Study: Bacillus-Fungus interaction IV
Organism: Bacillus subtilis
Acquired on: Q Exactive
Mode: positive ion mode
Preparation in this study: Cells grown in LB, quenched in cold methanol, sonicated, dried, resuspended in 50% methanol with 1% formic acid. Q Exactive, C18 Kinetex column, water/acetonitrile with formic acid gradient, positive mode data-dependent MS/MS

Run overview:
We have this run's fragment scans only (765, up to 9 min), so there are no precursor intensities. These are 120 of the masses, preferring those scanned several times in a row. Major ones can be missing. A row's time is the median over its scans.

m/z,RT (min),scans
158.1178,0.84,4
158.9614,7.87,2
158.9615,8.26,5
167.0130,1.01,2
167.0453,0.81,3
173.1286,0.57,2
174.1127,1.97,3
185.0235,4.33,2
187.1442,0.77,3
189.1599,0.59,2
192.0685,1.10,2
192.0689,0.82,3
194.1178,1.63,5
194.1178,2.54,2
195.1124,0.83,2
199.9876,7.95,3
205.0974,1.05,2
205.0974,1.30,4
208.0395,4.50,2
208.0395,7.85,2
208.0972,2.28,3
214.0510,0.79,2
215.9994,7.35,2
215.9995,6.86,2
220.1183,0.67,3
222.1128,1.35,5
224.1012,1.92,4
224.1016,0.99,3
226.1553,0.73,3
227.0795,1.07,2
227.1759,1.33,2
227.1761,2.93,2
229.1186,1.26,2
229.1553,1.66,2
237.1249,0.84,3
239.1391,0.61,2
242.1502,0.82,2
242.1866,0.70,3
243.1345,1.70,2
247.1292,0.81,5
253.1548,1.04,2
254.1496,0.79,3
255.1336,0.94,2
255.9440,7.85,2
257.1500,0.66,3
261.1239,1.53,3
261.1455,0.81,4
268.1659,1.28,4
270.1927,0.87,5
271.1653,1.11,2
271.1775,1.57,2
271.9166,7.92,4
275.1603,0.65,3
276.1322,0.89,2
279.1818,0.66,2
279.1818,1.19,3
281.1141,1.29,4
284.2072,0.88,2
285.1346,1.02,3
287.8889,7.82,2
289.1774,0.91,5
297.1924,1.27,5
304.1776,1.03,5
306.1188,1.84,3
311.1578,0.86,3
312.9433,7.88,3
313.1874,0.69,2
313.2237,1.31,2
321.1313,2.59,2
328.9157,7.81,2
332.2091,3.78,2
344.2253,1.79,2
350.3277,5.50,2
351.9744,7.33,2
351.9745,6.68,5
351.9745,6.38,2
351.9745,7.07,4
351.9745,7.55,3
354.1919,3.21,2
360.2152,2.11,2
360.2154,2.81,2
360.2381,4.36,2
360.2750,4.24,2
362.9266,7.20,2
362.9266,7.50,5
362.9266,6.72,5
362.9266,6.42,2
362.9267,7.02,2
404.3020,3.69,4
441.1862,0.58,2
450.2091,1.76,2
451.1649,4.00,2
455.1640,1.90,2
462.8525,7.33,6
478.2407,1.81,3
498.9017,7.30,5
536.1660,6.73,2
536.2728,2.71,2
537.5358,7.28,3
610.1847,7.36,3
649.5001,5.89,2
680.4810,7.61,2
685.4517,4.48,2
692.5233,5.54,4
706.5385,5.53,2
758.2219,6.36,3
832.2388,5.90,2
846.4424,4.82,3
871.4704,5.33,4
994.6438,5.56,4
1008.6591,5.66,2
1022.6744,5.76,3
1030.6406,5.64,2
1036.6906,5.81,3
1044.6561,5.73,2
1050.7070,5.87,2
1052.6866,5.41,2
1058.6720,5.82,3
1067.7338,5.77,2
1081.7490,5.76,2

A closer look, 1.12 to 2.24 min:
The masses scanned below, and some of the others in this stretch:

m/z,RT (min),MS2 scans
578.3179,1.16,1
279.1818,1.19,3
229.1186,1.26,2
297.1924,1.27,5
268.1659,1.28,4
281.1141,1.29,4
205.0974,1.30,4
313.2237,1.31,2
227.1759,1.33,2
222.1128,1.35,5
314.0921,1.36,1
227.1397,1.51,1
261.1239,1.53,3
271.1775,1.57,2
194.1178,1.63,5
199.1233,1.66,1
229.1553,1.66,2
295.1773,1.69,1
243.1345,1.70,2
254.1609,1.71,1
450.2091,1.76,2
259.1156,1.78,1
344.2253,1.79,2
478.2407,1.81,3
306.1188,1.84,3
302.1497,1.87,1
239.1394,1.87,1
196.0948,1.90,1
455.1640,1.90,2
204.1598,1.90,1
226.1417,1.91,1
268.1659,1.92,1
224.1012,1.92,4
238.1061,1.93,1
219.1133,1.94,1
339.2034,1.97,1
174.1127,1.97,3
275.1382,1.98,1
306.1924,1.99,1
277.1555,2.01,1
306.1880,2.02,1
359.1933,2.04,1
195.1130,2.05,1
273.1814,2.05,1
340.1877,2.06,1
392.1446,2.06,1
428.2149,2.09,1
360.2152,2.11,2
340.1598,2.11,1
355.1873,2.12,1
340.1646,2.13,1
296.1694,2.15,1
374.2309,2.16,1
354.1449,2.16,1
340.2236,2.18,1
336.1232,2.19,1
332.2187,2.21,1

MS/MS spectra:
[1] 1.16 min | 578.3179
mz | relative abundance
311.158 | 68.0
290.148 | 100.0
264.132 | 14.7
Best ion formula, uncertain: C28H44N5O8+. This ion alone may not settle the call. Confidence 0.65.

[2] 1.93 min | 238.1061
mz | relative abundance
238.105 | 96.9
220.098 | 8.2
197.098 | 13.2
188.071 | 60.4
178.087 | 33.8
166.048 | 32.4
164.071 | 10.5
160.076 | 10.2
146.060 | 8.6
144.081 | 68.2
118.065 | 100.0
Formula candidates: C12H16NO4+ 0.78. If right, neutral C12H15NO4, [M+H]+. Assuming C12H16NO4+: fragment formulas: 220.098 C12H14NO3+, 188.071 C11H10NO2+, 178.087 C10H12NO2+, 164.071 C9H10NO2+, 160.076 C10H10NO+, 146.060 C9H8NO+, 144.081 C10H10N+, 118.065 C8H8N+. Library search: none.

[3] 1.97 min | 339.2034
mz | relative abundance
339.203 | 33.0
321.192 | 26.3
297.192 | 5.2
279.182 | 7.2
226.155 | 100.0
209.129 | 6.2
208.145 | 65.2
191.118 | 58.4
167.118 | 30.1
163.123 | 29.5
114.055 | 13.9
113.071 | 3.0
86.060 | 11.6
Likely formula C16H26N4O4 ([M+H]+, ion C16H27N4O4+). Confidence 0.84. Class: Carboxylic acids and derivatives.
Assigned peaks:
m/z 86.060 C4H8NO+
m/z 114.055 C5H8NO2+
m/z 163.123 C10H15N2+
m/z 167.118 C9H15N2O+
m/z 191.118 C11H15N2O+
m/z 208.145 C11H18N3O+
m/z 209.129 C11H17N2O2+
m/z 226.155 C11H20N3O2+
m/z 279.182 C14H23N4O2+ loss of C2H4O2
m/z 297.192 C14H25N4O3+ loss of C2H2O
m/z 321.192 C16H25N4O3+ loss of H2O
m/z 339.203 C16H27N4O4+ (precursor)

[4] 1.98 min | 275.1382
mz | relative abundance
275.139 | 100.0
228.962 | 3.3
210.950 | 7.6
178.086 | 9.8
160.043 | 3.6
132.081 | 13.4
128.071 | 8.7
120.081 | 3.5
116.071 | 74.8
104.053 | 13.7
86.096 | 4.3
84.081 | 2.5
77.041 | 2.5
Tentatively O=C(O)C1CCCN1C(=O)C1CNc2ccccc2C1 (C15H18N2O3, [M+H]+). Confidence 0.66. Class: Carboxylic acids and derivatives.
Ranked candidates for C15H18N2O3 [M+H]+:
O=C(O)C1CCCN1C(=O)C1CNc2ccccc2C1 (66%)
O=C(O)C1CCCN1C(=O)C1Cc2ccccc2CN1 (6%)
other (28%)
Assigned peaks:
m/z 86.096 C5H12N+
m/z 116.071 C5H10NO2+
m/z 120.081 C8H10N+
m/z 128.071 C6H10NO2+
m/z 132.081 C9H10N+
m/z 178.086 C10H12NO2+ loss of C5H7NO
m/z 275.139 C15H19N2O3+ (precursor)

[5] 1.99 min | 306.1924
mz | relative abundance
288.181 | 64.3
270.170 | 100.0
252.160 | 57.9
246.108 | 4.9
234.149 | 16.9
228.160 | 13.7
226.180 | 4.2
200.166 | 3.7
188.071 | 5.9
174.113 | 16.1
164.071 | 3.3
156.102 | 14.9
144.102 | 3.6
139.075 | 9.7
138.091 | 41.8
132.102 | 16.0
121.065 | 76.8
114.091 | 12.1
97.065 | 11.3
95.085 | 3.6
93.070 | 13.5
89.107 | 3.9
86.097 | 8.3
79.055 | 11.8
Likely formula C14H27NO6 ([M+H]+, ion C14H28NO6+). Confidence 0.81.
Assigned peaks:
m/z 79.055 C6H7+
m/z 86.097 C5H12N+
m/z 93.070 C7H9+
m/z 97.065 C6H9O+
m/z 114.091 C6H12NO+
m/z 121.065 C8H9O+
m/z 132.102 C6H14NO2+
m/z 138.091 C8H12NO+
m/z 139.075 C8H11O2+
m/z 156.102 C8H14NO2+
m/z 174.113 C8H16NO3+
m/z 226.180 C13H24NO2+ loss of CH4O4
m/z 228.160 C12H22NO3+ loss of C2H6O3
m/z 234.149 C14H20NO2+
m/z 252.160 C14H22NO3+ loss of 3 H2O
m/z 270.170 C14H24NO4+ loss of 2 H2O
m/z 288.181 C14H26NO5+ loss of H2O

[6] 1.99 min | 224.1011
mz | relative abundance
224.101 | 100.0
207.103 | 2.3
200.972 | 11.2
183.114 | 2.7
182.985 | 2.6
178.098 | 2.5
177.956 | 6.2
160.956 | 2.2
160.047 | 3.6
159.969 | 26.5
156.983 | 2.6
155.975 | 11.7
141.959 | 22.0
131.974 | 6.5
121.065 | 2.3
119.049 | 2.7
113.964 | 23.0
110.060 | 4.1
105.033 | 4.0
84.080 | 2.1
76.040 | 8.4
Likely inorganic or metal-containing ion. Confidence 0.80.

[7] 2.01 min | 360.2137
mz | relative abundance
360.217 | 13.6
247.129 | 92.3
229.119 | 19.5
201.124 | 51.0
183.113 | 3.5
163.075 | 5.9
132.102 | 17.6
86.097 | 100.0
Likely formula C16H29N3O6 ([M+H]+, ion C16H30N3O6+). Confidence 0.96.
Ranked candidates for C16H29N3O6 [M+H]+:
Ile-Asp-Ile, CCC(C)C(N)C(=O)NC(CC(=O)O)C(=O)NC(C(=O)O)C(C)CC (13%)
Leu-Asp-Ile, CCC(C)C(NC(=O)C(CC(=O)O)NC(=O)C(N)CC(C)C)C(=O)O (8%)
Ile-Asp-Leu, CCC(C)C(N)C(=O)NC(CC(=O)O)C(=O)NC(CC(C)C)C(=O)O (6%)
Leu-Asp-Leu, CC(C)CC(N)C(=O)NC(CC(=O)O)C(=O)NC(CC(C)C)C(=O)O (6%)
other (67%)
Assigned peaks:
m/z 86.097 C5H12N+
m/z 132.102 C6H14NO2+
m/z 163.075 C10H11O2+
m/z 201.124 C9H17N2O3+
m/z 229.119 C10H17N2O4+
m/z 247.129 C10H19N2O5+
m/z 360.217 C16H30N3O6+ (precursor)

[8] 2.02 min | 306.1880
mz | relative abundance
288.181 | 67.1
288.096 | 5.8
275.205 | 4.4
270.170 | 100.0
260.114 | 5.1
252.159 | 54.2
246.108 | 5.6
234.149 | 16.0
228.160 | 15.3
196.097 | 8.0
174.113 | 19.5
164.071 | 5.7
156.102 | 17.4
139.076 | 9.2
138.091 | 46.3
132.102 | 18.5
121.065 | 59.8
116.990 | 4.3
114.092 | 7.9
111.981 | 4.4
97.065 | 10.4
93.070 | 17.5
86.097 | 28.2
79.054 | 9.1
Fragments with one fitting formula: 93.070 C7H9+, 86.097 C5H12N+, 79.054 C6H7+. Possible markers: 86.097 (leucine or isoleucine immonium). No confident formula. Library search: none.

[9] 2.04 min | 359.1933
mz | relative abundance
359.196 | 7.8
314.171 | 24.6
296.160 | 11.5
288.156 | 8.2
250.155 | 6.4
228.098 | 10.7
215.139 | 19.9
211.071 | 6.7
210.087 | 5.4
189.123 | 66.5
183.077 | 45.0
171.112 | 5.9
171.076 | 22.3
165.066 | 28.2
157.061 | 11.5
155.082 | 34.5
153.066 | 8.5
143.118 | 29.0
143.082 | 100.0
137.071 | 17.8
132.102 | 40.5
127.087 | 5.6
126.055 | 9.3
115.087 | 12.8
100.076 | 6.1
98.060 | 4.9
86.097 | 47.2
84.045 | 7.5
Neutral losses: CH3NO to 314.171. Formula candidates: C15H27N4O6+ 0.61. If right, neutral C15H26N4O6, [M+H]+. Assuming C15H27N4O6+: assigned ions: 314.171 C14H24N3O5+, 296.160 C14H22N3O4+, 288.156 C12H22N3O5+, 250.155 C13H20N3O2+, 228.098 C9H14N3O4+, 215.139 C10H19N2O3+, 211.071 C9H11N2O4+, 210.087 C9H12N3O3+, 189.123 C8H17N2O3+, 183.077 C8H11N2O3+, 171.112 C8H15N2O2+, 171.076 C7H11N2O3+, 165.066 C8H9N2O2+, 157.061 C6H9N2O3+, 155.082 C7H11N2O2+, 153.066 C7H9N2O2+, 143.118 C7H15N2O+, 143.082 C6H11N2O2+, 137.071 C7H9N2O+, 132.102 C6H14NO2+, 127.087 C6H11N2O+, 126.055 C6H8NO2+, 115.087 C5H11N2O+, 100.076 C5H10NO+, 98.060 C5H8NO+, 86.097 C5H12N+, 84.045 C4H6NO+. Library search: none.

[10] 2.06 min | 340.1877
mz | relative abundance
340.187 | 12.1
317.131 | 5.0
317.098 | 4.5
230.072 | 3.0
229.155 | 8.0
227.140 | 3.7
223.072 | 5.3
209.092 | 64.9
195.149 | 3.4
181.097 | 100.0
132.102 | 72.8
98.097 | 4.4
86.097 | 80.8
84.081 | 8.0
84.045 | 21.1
Likely formula C16H25N3O5 ([M+H]+, ion C16H26N3O5+). Confidence 0.73.
Ranked candidates for C16H25N3O5 [M+H]+:
CC(C)CC(NC(=O)C1CCCN1C(=O)C1CCC(=O)N1)C(=O)O (in silico) (8%)
CCC(C)C(NC(=O)C1CCCN1C(=O)C1CCC(=O)N1)C(=O)O (in silico) (6%)
other (86%)
Assigned peaks:
m/z 84.045 C4H6NO+
m/z 84.081 C5H10N+
m/z 86.097 C5H12N+
m/z 98.097 C6H12N+
m/z 132.102 C6H14NO2+
m/z 181.097 C9H13N2O2+
m/z 209.092 C10H13N2O3+
m/z 223.072 C10H11N2O4+
m/z 229.155 C11H21N2O3+
m/z 340.187 C16H26N3O5+ (precursor)

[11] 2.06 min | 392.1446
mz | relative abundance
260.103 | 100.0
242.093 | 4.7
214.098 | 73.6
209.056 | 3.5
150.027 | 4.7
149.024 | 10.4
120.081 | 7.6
Neutral losses: C5H8O4 to 260.103. Fragments with one fitting formula: 120.081 C8H10N+. Formula candidates: C18H22N3O7+ 0.27. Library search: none.

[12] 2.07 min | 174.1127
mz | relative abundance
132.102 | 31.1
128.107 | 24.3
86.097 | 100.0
[M+H]+ of C8H15NO3; a weak lead is N-acetyl-l-leucine, CC(=O)NC(CC(C)C)C(=O)O or something close to it. Confidence 0.63. Class: Carboxylic acids and derivatives.
Assigned peaks:
m/z 86.097 C5H12N+ loss of C3H4O3
m/z 128.107 C7H14NO+ loss of CH2O2
m/z 132.102 C6H14NO2+ loss of C2H2O

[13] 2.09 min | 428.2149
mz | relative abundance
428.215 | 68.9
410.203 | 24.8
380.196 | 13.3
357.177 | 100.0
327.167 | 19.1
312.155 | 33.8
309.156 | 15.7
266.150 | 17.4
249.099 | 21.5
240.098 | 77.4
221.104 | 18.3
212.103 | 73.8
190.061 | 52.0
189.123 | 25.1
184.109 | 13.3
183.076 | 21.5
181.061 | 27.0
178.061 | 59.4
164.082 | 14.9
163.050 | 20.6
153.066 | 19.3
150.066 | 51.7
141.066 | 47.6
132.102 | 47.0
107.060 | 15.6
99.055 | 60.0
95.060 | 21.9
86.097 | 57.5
Neutral losses: H2O to 410.203. Fragments with one fitting formula: 107.060 C6H7N2+, 99.055 C4H7N2O+, 95.060 C5H7N2+, 86.097 C5H12N+. Possible markers: 86.097 (leucine or isoleucine immonium). Formula candidates: C18H30N5O7+ 0.31. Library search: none.

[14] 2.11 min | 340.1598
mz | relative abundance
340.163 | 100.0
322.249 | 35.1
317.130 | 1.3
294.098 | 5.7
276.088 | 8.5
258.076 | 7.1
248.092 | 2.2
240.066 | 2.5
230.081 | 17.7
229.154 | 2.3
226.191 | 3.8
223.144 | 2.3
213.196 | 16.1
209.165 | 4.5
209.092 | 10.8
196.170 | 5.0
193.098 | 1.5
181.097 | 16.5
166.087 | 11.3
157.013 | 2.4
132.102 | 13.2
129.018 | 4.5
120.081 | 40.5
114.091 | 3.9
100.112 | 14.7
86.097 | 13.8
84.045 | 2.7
Fragments with one fitting formula: 120.081 C8H10N+, 100.112 C6H14N+, 86.097 C5H12N+, 84.045 C4H6NO+. Possible markers: 120.081 (phenylalanine immonium), 86.097 (leucine or isoleucine immonium). No confident formula. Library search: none.

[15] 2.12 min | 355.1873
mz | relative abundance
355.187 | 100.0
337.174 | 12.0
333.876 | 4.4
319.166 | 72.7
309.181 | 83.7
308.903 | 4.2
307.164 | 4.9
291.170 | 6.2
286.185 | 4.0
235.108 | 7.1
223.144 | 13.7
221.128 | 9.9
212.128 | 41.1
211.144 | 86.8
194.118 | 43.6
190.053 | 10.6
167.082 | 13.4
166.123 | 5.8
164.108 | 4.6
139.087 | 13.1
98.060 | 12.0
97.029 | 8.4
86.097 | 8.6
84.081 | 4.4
Likely formula C17H26N2O6 ([M+H]+, ion C17H27N2O6+). Confidence 0.84.
Ranked candidates for C17H26N2O6 [M+H]+:
CC(C)CC1C(=O)N2CCCC2C2(O)OC(C(=O)O)(C(C)C)C(=O)N12 (27%)
other (73%)
Assigned peaks:
m/z 84.081 C5H10N+
m/z 86.097 C5H12N+
m/z 97.029 C5H5O2+
m/z 98.060 C5H8NO+
m/z 139.087 C7H11N2O+
m/z 164.108 C10H14NO+
m/z 166.123 C10H16NO+
m/z 167.082 C8H11N2O2+
m/z 194.118 C11H16NO2+
m/z 211.144 C11H19N2O2+
m/z 212.128 C11H18NO3+
m/z 221.128 C12H17N2O2+
m/z 223.144 C12H19N2O2+
m/z 235.108 C12H15N2O3+
m/z 291.170 C16H23N2O3+ loss of CH2O2 + H2O
m/z 307.164 C16H23N2O4+ loss of CH4O2
m/z 309.181 C16H25N2O4+ loss of CH2O2
m/z 319.166 C17H23N2O4+ loss of 2 H2O
m/z 337.174 C17H25N2O5+ loss of H2O
m/z 355.187 C17H27N2O6+ (precursor)

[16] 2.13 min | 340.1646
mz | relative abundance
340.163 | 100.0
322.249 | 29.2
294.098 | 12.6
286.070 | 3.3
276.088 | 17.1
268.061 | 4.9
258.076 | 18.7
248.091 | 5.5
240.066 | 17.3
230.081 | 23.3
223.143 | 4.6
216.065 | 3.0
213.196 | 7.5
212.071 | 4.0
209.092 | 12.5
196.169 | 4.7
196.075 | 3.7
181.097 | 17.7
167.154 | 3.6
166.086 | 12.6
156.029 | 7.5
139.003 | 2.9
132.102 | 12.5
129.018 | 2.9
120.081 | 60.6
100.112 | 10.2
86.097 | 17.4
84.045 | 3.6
Fragments with one fitting formula: 120.081 C8H10N+, 100.112 C6H14N+, 86.097 C5H12N+, 84.045 C4H6NO+. Possible markers: 120.081 (phenylalanine immonium). No confident formula. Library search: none.

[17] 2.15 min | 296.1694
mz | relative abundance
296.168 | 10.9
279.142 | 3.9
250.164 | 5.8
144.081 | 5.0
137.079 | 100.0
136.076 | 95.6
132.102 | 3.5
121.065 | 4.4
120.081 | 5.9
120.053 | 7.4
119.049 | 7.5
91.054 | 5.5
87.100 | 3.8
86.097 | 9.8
Fragments with one fitting formula: 120.081 C8H10N+, 91.054 C7H7+, 86.097 C5H12N+. No confident formula. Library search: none.

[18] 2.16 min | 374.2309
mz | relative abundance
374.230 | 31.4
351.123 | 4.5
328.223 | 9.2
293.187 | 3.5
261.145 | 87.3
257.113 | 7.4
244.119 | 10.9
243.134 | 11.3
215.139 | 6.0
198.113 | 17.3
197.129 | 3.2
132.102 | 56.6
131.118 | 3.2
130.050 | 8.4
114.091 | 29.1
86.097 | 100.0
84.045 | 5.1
Likely formula C17H31N3O6 ([M+H]+, ion C17H32N3O6+). Confidence 0.98. Class: Carboxylic acids and derivatives.
Ranked candidates for C17H31N3O6 [M+H]+:
CC(C)CC(N)C(=O)NC(CCC(=O)NC(CC(C)C)C(=O)O)C(=O)O (in silico) (9%)
CCC(C)C(N)C(=O)NC(CCC(=O)NC(CC(C)C)C(=O)O)C(=O)O (in silico) (3%)
other (88%)
Assigned peaks:
m/z 84.045 C4H6NO+
m/z 86.097 C5H12N+
m/z 114.091 C6H12NO+
m/z 130.050 C5H8NO3+
m/z 132.102 C6H14NO2+
m/z 198.113 C10H16NO3+
m/z 215.139 C10H19N2O3+
m/z 243.134 C11H19N2O4+
m/z 244.119 C11H18NO5+
m/z 257.113 C11H17N2O5+
m/z 261.145 C11H21N2O5+
m/z 328.223 C16H30N3O4+ loss of CH2O2
m/z 374.230 C17H32N3O6+ (precursor)

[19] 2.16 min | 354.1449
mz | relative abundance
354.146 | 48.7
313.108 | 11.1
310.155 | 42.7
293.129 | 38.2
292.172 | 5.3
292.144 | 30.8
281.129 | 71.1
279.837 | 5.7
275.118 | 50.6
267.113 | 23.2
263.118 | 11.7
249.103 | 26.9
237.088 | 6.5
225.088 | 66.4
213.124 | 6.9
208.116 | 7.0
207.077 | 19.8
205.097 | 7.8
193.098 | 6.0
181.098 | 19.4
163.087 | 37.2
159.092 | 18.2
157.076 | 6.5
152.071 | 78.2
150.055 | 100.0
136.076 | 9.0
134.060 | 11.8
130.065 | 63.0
Likely formula C19H19N3O4 ([M+H]+, ion C19H20N3O4+). Confidence 0.86.
Ranked candidates for C19H19N3O4 [M+H]+:
Cc1ncc(CO)c(C2NC(C(=O)O)Cc3c2[nH]c2ccccc32)c1O (46%)
Cc1ncc(CO)c(C=NC(Cc2c[nH]c3ccccc23)C(=O)O)c1O (9%)
O=C(O)C1=CC(=CC=NC(Cc2c[nH]c3ccccc23)C(=O)O)CCN1 (3%)
other (42%)
Assigned peaks:
m/z 130.065 C9H8N+
m/z 134.060 C8H8NO+
m/z 136.076 C8H10NO+
m/z 150.055 C8H8NO2+
m/z 152.071 C8H10NO2+
m/z 157.076 C10H9N2+
m/z 159.092 C10H11N2+
m/z 163.087 C9H11N2O+
m/z 181.098 C9H13N2O2+
m/z 193.098 C10H13N2O2+
m/z 205.097 C11H13N2O2+
m/z 207.077 C10H11N2O3+
m/z 225.088 C10H13N2O4+
m/z 237.088 C11H13N2O4+
m/z 249.103 C16H13N2O+
m/z 263.118 C17H15N2O+ loss of C2H5NO3
m/z 267.113 C16H15N2O2+ loss of C3H5NO2
m/z 275.118 C18H15N2O+ loss of CH5NO3
m/z 281.129 C17H17N2O2+ loss of C2H3NO2
m/z 292.144 C18H18N3O+ loss of CH2O3
m/z 293.129 C18H17N2O2+ loss of CH3NO2
m/z 310.155 C18H20N3O2+ loss of CO2
m/z 313.108 C16H15N3O4+•
m/z 354.146 C19H20N3O4+ (precursor)

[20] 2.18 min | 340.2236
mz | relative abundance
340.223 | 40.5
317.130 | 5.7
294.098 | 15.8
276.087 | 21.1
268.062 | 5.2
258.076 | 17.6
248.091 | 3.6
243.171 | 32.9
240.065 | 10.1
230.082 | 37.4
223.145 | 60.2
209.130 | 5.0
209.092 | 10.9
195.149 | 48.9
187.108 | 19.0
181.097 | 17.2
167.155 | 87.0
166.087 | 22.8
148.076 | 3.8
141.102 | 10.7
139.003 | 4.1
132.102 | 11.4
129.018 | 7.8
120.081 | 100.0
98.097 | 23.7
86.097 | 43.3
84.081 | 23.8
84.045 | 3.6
Likely formula C17H29N3O4 ([M+H]+, ion C17H30N3O4+). Confidence 0.82.
Assigned peaks:
m/z 84.081 C5H10N+
m/z 86.097 C5H12N+
m/z 98.097 C6H12N+
m/z 120.081 C8H10N+
m/z 129.018 C5H5O4+
m/z 132.102 C6H14NO2+
m/z 141.102 C7H13N2O+
m/z 166.087 C9H12NO2+
m/z 167.155 C10H19N2+
m/z 181.097 C9H13N2O2+
m/z 187.108 C8H15N2O3+
m/z 195.149 C11H19N2O+
m/z 209.092 C10H13N2O3+
m/z 209.130 C11H17N2O2+
m/z 223.145 C12H19N2O2+
m/z 243.171 C12H23N2O3+ loss of C5H7NO
m/z 340.223 C17H30N3O4+ (precursor)

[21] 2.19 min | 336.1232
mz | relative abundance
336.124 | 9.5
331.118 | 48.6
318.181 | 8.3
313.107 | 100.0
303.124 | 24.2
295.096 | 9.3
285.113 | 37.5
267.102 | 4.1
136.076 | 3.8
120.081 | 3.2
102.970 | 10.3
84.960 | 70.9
Probably not a sample metabolite as such: calcium adduct ion, CaC14H22N3O4+. Confidence 0.66.

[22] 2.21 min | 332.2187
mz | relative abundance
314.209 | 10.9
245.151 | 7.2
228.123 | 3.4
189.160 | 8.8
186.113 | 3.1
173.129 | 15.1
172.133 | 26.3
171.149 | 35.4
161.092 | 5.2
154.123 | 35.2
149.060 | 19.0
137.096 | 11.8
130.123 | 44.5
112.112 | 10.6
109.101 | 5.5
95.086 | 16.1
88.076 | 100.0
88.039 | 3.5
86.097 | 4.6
Best ion formula, uncertain: C15H30N3O5+. Confidence 0.59.
Assigned peaks:
m/z 86.097 C5H12N+
m/z 88.076 C4H10NO+
m/z 95.086 C7H11+
m/z 109.101 C8H13+
m/z 112.112 C7H14N+
m/z 130.123 C7H16NO+
m/z 137.096 C9H13O+
m/z 149.060 C9H9O2+
m/z 154.123 C9H16NO+
m/z 161.092 C6H13N2O3+
m/z 171.149 C9H19N2O+
m/z 172.133 C9H18NO2+
m/z 173.129 C8H17N2O2+
m/z 189.160 C9H21N2O2+
m/z 245.151 C11H21N2O4+ loss of C4H9NO
m/z 314.209 C15H28N3O4+ loss of H2O

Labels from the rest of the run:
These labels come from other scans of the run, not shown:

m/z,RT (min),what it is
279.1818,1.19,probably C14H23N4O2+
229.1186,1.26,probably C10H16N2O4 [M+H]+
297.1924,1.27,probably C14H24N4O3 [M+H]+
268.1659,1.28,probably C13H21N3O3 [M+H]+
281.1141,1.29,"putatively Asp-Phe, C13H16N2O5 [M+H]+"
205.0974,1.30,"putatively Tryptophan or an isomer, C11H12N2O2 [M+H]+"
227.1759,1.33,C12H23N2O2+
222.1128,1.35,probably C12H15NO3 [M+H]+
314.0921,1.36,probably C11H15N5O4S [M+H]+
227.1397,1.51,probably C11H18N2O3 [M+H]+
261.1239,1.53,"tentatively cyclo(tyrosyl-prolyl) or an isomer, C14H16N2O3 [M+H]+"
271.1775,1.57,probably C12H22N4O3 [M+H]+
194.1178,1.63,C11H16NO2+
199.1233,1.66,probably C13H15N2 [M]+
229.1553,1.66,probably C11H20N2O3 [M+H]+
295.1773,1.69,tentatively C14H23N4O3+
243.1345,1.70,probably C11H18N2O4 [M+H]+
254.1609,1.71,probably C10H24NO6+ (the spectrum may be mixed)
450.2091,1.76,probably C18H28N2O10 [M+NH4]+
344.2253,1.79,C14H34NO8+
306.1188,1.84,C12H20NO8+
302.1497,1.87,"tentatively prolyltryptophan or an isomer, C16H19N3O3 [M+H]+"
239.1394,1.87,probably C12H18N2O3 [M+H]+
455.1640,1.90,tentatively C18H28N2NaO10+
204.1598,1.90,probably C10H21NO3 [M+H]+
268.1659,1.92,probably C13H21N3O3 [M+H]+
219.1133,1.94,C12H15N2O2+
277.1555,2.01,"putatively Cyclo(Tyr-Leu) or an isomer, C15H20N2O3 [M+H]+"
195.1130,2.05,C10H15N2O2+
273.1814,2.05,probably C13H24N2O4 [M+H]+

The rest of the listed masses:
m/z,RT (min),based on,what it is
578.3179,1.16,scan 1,tentatively C28H44N5O8+
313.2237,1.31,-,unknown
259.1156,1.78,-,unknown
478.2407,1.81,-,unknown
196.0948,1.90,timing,probably [M+Na]+ of the molecule that gives 174.1127 (tentatively N-acetyl-l-leucine or an isomer)
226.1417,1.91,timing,probably [M+Na]+ of the molecule that gives 204.1598 (C10H21NO3)
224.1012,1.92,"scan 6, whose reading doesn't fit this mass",unknown
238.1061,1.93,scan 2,unknown
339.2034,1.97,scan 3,probably C16H26N4O4 [M+H]+
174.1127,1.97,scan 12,"tentatively N-acetyl-l-leucine or an isomer, C8H15NO3 [M+H]+"
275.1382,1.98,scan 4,"tentatively O=C(O)C1CCCN1C(=O)C1CNc2ccccc2C1, C15H18N2O3 [M+H]+"
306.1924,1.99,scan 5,probably C14H27NO6 [M+H]+
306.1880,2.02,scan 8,unknown
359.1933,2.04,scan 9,unknown
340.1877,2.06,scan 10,probably C16H25N3O5 [M+H]+
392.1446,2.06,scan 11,unknown
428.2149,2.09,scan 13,unknown
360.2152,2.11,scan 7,probably C16H29N3O6 [M+H]+
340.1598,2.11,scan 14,unknown
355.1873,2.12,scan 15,probably C17H26N2O6 [M+H]+
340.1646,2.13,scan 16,unknown
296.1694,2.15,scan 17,unknown
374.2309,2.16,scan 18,probably C17H31N3O6 [M+H]+
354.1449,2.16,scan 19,probably C19H19N3O4 [M+H]+
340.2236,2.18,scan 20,probably C17H29N3O4 [M+H]+
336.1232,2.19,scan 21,probably a calcium adduct ion
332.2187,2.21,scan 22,tentatively C15H30N3O5+

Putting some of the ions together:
- At 1.90 min, 2 masses probably come from one molecule, C10H21NO3: 204.1598 [M+H]+ and 226.1417 [M+Na]+.
- At 1.97 min, 2 masses probably come from one molecule, tentatively N-acetyl-l-leucine or an isomer (C8H15NO3): 174.1127 [M+H]+ and 196.0948 [M+Na]+.